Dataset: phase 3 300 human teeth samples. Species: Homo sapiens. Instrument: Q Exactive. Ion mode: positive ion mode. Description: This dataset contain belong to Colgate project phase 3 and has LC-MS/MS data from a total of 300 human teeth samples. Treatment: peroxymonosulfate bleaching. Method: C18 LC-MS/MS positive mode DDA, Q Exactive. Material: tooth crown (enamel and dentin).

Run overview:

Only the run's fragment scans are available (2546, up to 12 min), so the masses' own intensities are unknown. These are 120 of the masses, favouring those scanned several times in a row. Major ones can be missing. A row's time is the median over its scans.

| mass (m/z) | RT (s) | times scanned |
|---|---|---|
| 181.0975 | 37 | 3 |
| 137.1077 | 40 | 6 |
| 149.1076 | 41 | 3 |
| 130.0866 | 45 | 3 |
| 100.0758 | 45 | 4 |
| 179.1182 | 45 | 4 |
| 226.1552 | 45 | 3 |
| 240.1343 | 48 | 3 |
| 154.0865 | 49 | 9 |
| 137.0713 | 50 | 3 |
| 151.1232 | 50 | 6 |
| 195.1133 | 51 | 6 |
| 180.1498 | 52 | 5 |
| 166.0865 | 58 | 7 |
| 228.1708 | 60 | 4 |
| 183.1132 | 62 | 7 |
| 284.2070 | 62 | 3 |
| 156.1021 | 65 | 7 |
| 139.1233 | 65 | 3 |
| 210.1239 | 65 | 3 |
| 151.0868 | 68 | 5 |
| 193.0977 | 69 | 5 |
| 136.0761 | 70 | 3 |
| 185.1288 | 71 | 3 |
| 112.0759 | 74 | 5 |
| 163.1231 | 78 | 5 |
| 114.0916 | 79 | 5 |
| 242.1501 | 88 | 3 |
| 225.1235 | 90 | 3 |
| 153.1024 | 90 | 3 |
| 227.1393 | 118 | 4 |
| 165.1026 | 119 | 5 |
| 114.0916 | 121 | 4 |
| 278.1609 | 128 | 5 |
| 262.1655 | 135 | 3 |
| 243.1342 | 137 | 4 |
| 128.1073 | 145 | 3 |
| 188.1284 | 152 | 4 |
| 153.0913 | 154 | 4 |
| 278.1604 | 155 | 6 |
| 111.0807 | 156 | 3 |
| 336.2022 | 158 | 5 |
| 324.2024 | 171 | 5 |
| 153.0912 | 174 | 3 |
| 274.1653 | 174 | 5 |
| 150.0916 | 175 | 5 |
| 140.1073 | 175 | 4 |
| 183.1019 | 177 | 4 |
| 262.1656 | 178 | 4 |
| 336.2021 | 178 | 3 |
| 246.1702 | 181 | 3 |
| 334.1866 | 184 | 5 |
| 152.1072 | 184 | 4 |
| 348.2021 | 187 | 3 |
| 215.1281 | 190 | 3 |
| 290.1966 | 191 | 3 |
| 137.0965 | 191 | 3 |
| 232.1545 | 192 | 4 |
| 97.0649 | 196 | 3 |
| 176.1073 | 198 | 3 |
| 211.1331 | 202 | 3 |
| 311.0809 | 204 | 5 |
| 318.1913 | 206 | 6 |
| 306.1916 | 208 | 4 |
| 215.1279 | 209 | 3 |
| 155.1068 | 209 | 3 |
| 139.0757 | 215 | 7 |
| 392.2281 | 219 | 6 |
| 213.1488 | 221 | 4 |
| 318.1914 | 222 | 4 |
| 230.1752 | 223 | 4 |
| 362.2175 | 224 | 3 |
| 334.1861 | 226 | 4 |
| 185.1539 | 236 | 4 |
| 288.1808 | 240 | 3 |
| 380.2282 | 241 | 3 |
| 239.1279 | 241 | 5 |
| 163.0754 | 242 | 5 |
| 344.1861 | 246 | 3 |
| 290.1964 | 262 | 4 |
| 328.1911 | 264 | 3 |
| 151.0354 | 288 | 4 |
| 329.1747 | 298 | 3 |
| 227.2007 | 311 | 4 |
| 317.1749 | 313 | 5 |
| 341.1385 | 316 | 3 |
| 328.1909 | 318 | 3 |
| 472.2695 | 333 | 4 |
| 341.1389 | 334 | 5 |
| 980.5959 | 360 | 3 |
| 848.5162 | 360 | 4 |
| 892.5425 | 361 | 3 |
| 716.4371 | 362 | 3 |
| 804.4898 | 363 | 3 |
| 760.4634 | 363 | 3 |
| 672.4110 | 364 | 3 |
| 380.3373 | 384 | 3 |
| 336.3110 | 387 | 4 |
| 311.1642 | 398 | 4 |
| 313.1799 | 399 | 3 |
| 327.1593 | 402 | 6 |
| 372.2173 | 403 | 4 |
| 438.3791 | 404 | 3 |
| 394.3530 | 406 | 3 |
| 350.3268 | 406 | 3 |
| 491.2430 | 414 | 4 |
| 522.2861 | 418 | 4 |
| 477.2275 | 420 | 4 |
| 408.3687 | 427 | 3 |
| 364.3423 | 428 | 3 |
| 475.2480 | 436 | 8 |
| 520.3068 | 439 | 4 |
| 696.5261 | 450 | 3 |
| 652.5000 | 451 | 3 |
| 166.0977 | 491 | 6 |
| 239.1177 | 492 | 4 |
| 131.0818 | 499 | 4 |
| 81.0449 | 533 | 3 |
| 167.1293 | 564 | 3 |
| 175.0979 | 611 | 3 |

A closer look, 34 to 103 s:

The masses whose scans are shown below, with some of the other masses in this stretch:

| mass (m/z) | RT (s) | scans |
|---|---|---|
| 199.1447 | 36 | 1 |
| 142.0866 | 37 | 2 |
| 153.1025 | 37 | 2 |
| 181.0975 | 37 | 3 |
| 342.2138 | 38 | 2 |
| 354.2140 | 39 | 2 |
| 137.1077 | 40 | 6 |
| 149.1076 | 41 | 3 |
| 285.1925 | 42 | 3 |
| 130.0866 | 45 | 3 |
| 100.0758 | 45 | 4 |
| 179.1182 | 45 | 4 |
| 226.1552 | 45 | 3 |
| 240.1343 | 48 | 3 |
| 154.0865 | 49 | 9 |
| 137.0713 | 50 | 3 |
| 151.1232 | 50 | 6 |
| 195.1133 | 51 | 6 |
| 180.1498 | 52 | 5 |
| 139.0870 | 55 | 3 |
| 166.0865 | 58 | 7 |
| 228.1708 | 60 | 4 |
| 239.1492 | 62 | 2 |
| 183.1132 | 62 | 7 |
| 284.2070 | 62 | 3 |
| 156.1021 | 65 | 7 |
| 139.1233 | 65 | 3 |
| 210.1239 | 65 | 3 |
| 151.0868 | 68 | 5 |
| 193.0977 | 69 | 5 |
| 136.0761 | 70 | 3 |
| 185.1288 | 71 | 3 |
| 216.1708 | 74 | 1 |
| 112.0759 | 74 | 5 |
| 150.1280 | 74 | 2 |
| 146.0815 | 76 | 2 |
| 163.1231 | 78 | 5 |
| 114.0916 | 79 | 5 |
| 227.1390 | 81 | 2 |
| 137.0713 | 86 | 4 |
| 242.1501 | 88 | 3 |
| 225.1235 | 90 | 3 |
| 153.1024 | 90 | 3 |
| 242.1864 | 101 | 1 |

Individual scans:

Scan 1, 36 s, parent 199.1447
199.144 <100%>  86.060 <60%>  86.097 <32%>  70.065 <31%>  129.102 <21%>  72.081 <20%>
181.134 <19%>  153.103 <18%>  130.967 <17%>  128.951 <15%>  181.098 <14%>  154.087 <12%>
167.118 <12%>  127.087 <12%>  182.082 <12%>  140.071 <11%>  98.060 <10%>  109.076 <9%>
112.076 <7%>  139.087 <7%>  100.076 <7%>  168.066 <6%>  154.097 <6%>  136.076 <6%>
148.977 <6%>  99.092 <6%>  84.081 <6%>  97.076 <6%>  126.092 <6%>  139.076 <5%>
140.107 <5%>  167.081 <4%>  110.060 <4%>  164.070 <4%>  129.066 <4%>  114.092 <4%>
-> Best ion formula, uncertain: C10H19N2O2+.
Peak formulas, by exact mass:
70.065 C4H8N+
72.081 C4H10N+
84.081 C5H10N+
86.060 C4H8NO+
86.097 C5H12N+
97.076 C5H9N2+
98.060 C5H8NO+
99.092 C5H11N2+
100.076 C5H10NO+
109.076 C6H9N2+
110.060 C6H8NO+
112.076 C6H10NO+
114.092 C6H12NO+
126.092 C7H12NO+
127.087 C6H11N2O+
129.066 C5H9N2O2+
129.102 C6H13N2O+
136.076 C8H10NO+
139.076 C8H11O2+
139.087 C7H11N2O+
140.071 C7H10NO2+
140.107 C8H14NO+
153.103 C8H13N2O+
154.087 C8H12NO2+
167.118 C9H15N2O+
181.134 C10H17N2O+
199.144 C10H19N2O2+ (precursor)

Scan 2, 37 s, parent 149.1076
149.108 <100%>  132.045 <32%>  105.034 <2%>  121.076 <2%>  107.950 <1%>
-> Best ion formula, uncertain: C9H13N2+.

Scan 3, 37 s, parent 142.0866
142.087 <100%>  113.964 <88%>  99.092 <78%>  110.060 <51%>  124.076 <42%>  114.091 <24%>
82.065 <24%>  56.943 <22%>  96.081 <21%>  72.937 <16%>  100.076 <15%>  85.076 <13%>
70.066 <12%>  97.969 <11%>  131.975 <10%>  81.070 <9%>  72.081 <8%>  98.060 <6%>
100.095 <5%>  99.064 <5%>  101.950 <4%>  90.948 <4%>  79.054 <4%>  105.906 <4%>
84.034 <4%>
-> C7H12NO2+; most likely C7H11NO2 as [M+H]+. No structure assigned.

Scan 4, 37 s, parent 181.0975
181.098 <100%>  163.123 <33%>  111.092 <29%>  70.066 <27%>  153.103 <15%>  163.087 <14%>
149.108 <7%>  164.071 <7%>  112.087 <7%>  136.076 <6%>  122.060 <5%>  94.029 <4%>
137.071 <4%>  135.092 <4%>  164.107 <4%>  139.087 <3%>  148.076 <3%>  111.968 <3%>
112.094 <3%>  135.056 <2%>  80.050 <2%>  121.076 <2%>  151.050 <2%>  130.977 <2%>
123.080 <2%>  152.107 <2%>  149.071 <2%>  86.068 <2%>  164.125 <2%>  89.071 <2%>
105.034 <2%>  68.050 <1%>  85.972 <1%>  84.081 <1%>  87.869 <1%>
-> Ion formula C9H13N2O2+; adduct and structure open.
Peak formulas, by exact mass:
68.050 C4H6N+
70.066 C4H8N+
80.050 C5H6N+
84.081 C5H10N+
89.071 C3H9N2O+
94.029 C5H4NO+
105.034 C7H5O+
111.092 C6H11N2+
121.076 C7H9N2+
122.060 C7H8NO+
123.080 C8H11O+
135.056 C7H7N2O+
135.092 C8H11N2+
136.076 C8H10NO+
137.071 C7H9N2O+
139.087 C7H11N2O+
149.071 C8H9N2O+
151.050 C7H7N2O2+
153.103 C8H13N2O+
163.087 C9H11N2O+
164.071 C9H10NO2+
181.098 C9H13N2O2+ (precursor)

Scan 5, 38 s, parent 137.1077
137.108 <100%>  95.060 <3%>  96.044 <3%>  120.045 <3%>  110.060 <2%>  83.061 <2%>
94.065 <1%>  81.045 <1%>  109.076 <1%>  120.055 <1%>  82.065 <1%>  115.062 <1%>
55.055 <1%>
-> Best ion formula, uncertain: C8H13N2+.
Peak formulas, by exact mass:
55.055 C4H7+
81.045 C4H5N2+
82.065 C5H8N+
83.061 C4H7N2+
94.065 C6H8N+
95.060 C5H7N2+
109.076 C6H9N2+
137.108 C8H13N2+ (precursor)

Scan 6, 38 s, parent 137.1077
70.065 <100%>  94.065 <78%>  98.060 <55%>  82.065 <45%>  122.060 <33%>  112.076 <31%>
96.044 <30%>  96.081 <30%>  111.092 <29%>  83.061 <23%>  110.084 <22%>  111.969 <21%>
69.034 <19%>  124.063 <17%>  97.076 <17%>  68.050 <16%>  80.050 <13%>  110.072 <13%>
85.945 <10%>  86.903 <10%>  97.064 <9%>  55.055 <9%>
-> Best ion formula, uncertain: C8H13N2+.
Peak formulas, by exact mass:
55.055 C4H7+
68.050 C4H6N+
70.065 C4H8N+
80.050 C5H6N+
82.065 C5H8N+
83.061 C4H7N2+
94.065 C6H8N+
96.081 C6H10N+
97.076 C5H9N2+
111.092 C6H11N2+

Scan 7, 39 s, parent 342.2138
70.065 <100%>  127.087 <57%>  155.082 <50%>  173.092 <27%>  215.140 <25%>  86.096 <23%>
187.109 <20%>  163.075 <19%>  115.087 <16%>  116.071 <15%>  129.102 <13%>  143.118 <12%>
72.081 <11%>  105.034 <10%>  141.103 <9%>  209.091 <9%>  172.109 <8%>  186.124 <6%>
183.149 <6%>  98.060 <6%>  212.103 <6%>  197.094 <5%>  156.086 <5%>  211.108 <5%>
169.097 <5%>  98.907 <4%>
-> C15H28N5O4+; most likely C15H27N5O4 as [M+H]+. No structure assigned.
Peak formulas, by exact mass:
70.065 C4H8N+
72.081 C4H10N+
86.096 C5H12N+
98.060 C5H8NO+
105.034 C7H5O+
115.087 C5H11N2O+
116.071 C5H10NO2+
127.087 C6H11N2O+
129.102 C6H13N2O+
141.103 C7H13N2O+
143.118 C7H15N2O+
155.082 C7H11N2O2+
163.075 C10H11O2+
169.097 C8H13N2O2+
172.109 C7H14N3O2+
173.092 C7H13N2O3+
183.149 C10H19N2O+
186.124 C8H16N3O2+
187.109 C8H15N2O3+
211.108 C10H15N2O3+
212.103 C9H14N3O3+
215.140 C10H19N2O3+

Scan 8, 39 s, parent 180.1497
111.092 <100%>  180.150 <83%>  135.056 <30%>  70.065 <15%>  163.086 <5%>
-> Best ion formula, uncertain: C10H18N3+.
Peak formulas, by exact mass:
70.065 C4H8N+
111.092 C6H11N2+
180.150 C10H18N3+ (precursor)

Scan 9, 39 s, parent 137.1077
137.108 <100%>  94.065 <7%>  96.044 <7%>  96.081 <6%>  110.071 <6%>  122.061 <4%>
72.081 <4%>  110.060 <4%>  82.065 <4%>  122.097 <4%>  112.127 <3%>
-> Best ion formula, uncertain: C8H13N2+.

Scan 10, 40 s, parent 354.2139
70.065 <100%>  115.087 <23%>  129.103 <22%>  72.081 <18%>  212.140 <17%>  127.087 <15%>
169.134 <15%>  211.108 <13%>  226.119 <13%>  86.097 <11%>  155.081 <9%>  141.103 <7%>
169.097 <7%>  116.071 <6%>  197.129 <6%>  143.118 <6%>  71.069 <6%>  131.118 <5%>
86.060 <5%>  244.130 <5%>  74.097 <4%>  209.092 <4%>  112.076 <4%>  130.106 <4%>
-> Best ion formula, uncertain: C16H28N5O4+.
Peak formulas, by exact mass:
70.065 C4H8N+
72.081 C4H10N+
74.097 C4H12N+
86.060 C4H8NO+
86.097 C5H12N+
112.076 C6H10NO+
115.087 C5H11N2O+
116.071 C5H10NO2+
127.087 C6H11N2O+
129.103 C6H13N2O+
131.118 C6H15N2O+
141.103 C7H13N2O+
143.118 C7H15N2O+
155.081 C7H11N2O2+
169.097 C8H13N2O2+
169.134 C9H17N2O+
197.129 C10H17N2O2+
209.092 C10H13N2O3+
211.108 C10H15N2O3+
212.140 C10H18N3O2+
226.119 C10H16N3O3+
244.130 C10H18N3O4+

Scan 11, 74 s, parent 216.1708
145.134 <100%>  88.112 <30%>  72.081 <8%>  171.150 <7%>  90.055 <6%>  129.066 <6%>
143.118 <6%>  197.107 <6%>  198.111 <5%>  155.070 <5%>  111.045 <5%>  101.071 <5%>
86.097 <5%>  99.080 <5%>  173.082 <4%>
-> C10H22N3O2+; most likely C10H21N3O2 as [M+H]+. No structure assigned. Likely class: Carboxylic acids and derivatives.
Peak formulas, by exact mass:
72.081 C4H10N+
86.097 C5H12N+
88.112 C5H14N+
90.055 C3H8NO2+
99.080 C6H11O+
101.071 C4H9N2O+
111.045 C6H7O2+
129.066 C5H9N2O2+
143.118 C7H15N2O+
145.134 C7H17N2O+
171.150 C9H19N2O+

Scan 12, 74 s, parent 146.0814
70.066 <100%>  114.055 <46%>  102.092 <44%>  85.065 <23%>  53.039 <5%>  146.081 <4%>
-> Ion formula C6H12NO3+; adduct and structure open.
Peak formulas, by exact mass:
53.039 C4H5+
70.066 C4H8N+
85.065 C5H9O+
102.092 C5H12NO+
114.055 C5H8NO2+
146.081 C6H12NO3+ (precursor)

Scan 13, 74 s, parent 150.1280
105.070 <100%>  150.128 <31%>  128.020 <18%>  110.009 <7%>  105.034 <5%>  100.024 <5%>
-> Ion formula C10H16N+; adduct and structure open.
Peak formulas, by exact mass:
105.070 C8H9+
150.128 C10H16N+ (precursor)

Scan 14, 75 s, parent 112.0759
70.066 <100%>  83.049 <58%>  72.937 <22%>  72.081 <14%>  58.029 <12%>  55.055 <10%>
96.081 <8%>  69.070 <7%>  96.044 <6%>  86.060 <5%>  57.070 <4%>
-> Ion formula C6H10NO+; adduct and structure open.
Possible structures (probability):
3-methyl-N-methylidenebut-2-enamide, C=NC(=O)C=C(C)C as [M+H]+: 0.11
N-(hydroxymethyl)-3-methylbut-2-enamide, CC(C)=CC(=O)NCO as [M+H-H2O]+: 0.04
something else: 0.85
Peak formulas, by exact mass:
55.055 C4H7+
57.070 C4H9+
58.029 C2H4NO+
69.070 C5H9+
70.066 C4H8N+
83.049 C5H7O+
86.060 C4H8NO+
96.044 C5H6NO+

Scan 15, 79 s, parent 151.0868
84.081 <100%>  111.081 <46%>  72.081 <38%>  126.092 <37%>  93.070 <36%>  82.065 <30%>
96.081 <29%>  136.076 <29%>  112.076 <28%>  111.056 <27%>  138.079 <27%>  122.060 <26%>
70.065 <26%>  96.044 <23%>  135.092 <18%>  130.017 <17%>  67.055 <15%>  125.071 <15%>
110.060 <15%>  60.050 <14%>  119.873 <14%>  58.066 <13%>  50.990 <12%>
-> Ion formula C8H11N2O+; adduct and structure open.
Peak formulas, by exact mass:
58.066 C3H8N+
67.055 C5H7+
70.065 C4H8N+
82.065 C5H8N+
84.081 C5H10N+
93.070 C7H9+
96.044 C5H6NO+
96.081 C6H10N+
110.060 C6H8NO+
111.056 C5H7N2O+
111.081 C7H11O+
112.076 C6H10NO+
122.060 C7H8NO+
125.071 C6H9N2O+
138.079 C7H10N2O+•

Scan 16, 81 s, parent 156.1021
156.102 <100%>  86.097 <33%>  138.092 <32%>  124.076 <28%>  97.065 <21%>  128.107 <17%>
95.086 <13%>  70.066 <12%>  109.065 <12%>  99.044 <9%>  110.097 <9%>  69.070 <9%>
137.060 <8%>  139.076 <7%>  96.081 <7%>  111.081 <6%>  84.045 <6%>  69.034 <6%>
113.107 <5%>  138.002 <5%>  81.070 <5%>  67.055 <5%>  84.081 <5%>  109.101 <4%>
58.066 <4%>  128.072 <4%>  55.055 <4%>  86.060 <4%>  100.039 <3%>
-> C8H14NO2+; most likely C8H13NO2 as [M+H]+. No structure assigned.
Peak formulas, by exact mass:
55.055 C4H7+
58.066 C3H8N+
67.055 C5H7+
69.034 C4H5O+
69.070 C5H9+
70.066 C4H8N+
81.070 C6H9+
84.045 C4H6NO+
84.081 C5H10N+
86.060 C4H8NO+
86.097 C5H12N+
95.086 C7H11+
96.081 C6H10N+
97.065 C6H9O+
99.044 C5H7O2+
100.039 C4H6NO2+
109.065 C7H9O+
110.097 C7H12N+
111.081 C7H11O+
124.076 C7H10NO+
128.107 C7H14NO+
138.092 C8H12NO+
139.076 C8H11O2+
156.102 C8H14NO2+ (precursor)

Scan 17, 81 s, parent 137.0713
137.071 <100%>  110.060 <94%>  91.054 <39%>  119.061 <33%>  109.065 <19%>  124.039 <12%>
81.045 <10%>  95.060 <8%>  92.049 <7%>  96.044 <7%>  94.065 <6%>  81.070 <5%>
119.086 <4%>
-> Ion formula C7H9N2O+; adduct and structure open.
Peak formulas, by exact mass:
81.045 C4H5N2+
81.070 C6H9+
92.049 C6H6N+
94.065 C6H8N+
95.060 C5H7N2+
96.044 C5H6NO+
110.060 C6H8NO+
119.061 C7H7N2+
137.071 C7H9N2O+ (precursor)

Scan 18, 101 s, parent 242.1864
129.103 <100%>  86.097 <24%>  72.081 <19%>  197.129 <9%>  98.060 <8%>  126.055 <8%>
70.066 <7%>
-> Ion formula C12H24N3O2+; adduct and structure open. Likely class: Carboxylic acids and derivatives.
Possible structures (probability):
isoleucyl-lysine, CCC(C)C(N)C(=O)NC(CCCCN)C(=O)O as [M+H-H2O]+: 0.09
3-(4-aminobutyl)-6-(2-methylpropyl)piperazine-2,5-dione, CC(C)CC1NC(=O)C(CCCCN)NC1=O as [M+H]+: 0.08
something else: 0.83
Peak formulas, by exact mass:
70.066 C4H8N+
72.081 C4H10N+
86.097 C5H12N+
98.060 C5H8NO+
126.055 C6H8NO2+
129.103 C6H13N2O+
197.129 C10H17N2O2+

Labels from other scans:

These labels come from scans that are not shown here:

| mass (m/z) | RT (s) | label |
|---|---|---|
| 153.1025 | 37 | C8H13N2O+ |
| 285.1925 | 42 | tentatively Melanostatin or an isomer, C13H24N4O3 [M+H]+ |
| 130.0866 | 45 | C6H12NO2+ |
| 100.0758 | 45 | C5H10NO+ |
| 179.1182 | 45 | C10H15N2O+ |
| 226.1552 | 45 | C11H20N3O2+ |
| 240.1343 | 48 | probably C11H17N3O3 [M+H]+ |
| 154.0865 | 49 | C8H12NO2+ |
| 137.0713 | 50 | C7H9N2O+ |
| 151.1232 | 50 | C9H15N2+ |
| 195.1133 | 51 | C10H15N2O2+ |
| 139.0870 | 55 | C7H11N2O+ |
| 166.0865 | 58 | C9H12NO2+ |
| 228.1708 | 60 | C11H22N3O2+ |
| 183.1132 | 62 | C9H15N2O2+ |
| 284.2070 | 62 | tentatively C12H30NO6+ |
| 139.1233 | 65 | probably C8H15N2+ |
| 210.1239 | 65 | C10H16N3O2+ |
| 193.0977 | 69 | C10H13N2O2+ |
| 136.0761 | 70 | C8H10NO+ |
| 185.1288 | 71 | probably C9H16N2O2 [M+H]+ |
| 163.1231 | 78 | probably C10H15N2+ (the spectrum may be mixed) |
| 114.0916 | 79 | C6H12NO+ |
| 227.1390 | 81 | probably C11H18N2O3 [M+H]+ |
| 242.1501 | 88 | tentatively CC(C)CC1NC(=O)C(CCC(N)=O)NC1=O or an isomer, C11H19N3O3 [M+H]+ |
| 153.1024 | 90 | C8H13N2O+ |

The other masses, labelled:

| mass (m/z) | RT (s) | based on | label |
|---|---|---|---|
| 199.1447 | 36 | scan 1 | tentatively C10H19N2O2+ |
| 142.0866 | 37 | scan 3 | probably C7H11NO2 [M+H]+ |
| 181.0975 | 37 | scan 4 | C9H13N2O2+ |
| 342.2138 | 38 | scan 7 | probably C15H27N5O4 [M+H]+ |
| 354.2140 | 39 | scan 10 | tentatively C16H28N5O4+ |
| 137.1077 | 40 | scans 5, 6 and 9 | tentatively C8H13N2+ |
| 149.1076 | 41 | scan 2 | tentatively C9H13N2+ |
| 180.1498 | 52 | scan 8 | tentatively C10H18N3+ |
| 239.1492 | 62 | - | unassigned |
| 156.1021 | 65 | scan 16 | probably C8H13NO2 [M+H]+ |
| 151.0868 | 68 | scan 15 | C8H11N2O+ |
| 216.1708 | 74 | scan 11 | probably C10H21N3O2 [M+H]+ |
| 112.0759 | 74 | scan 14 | C6H10NO+ |
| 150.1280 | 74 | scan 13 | C10H16N+ |
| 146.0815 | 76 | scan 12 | C6H12NO3+ |
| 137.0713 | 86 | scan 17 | C7H9N2O+ |
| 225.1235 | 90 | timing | probably [M+H-NH3]+ of the molecule that gives 242.1501 (tentatively CC(C)CC1NC(=O)C(CCC(N)=O)NC1=O or an isomer) |
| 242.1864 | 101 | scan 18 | C12H24N3O2+ |

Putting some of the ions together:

- At 88 s, 2 masses probably come from one molecule, tentatively CC(C)CC1NC(=O)C(CCC(N)=O)NC1=O or an isomer (C11H19N3O3): 242.1501 [M+H]+ and 225.1235 [M+H-NH3]+.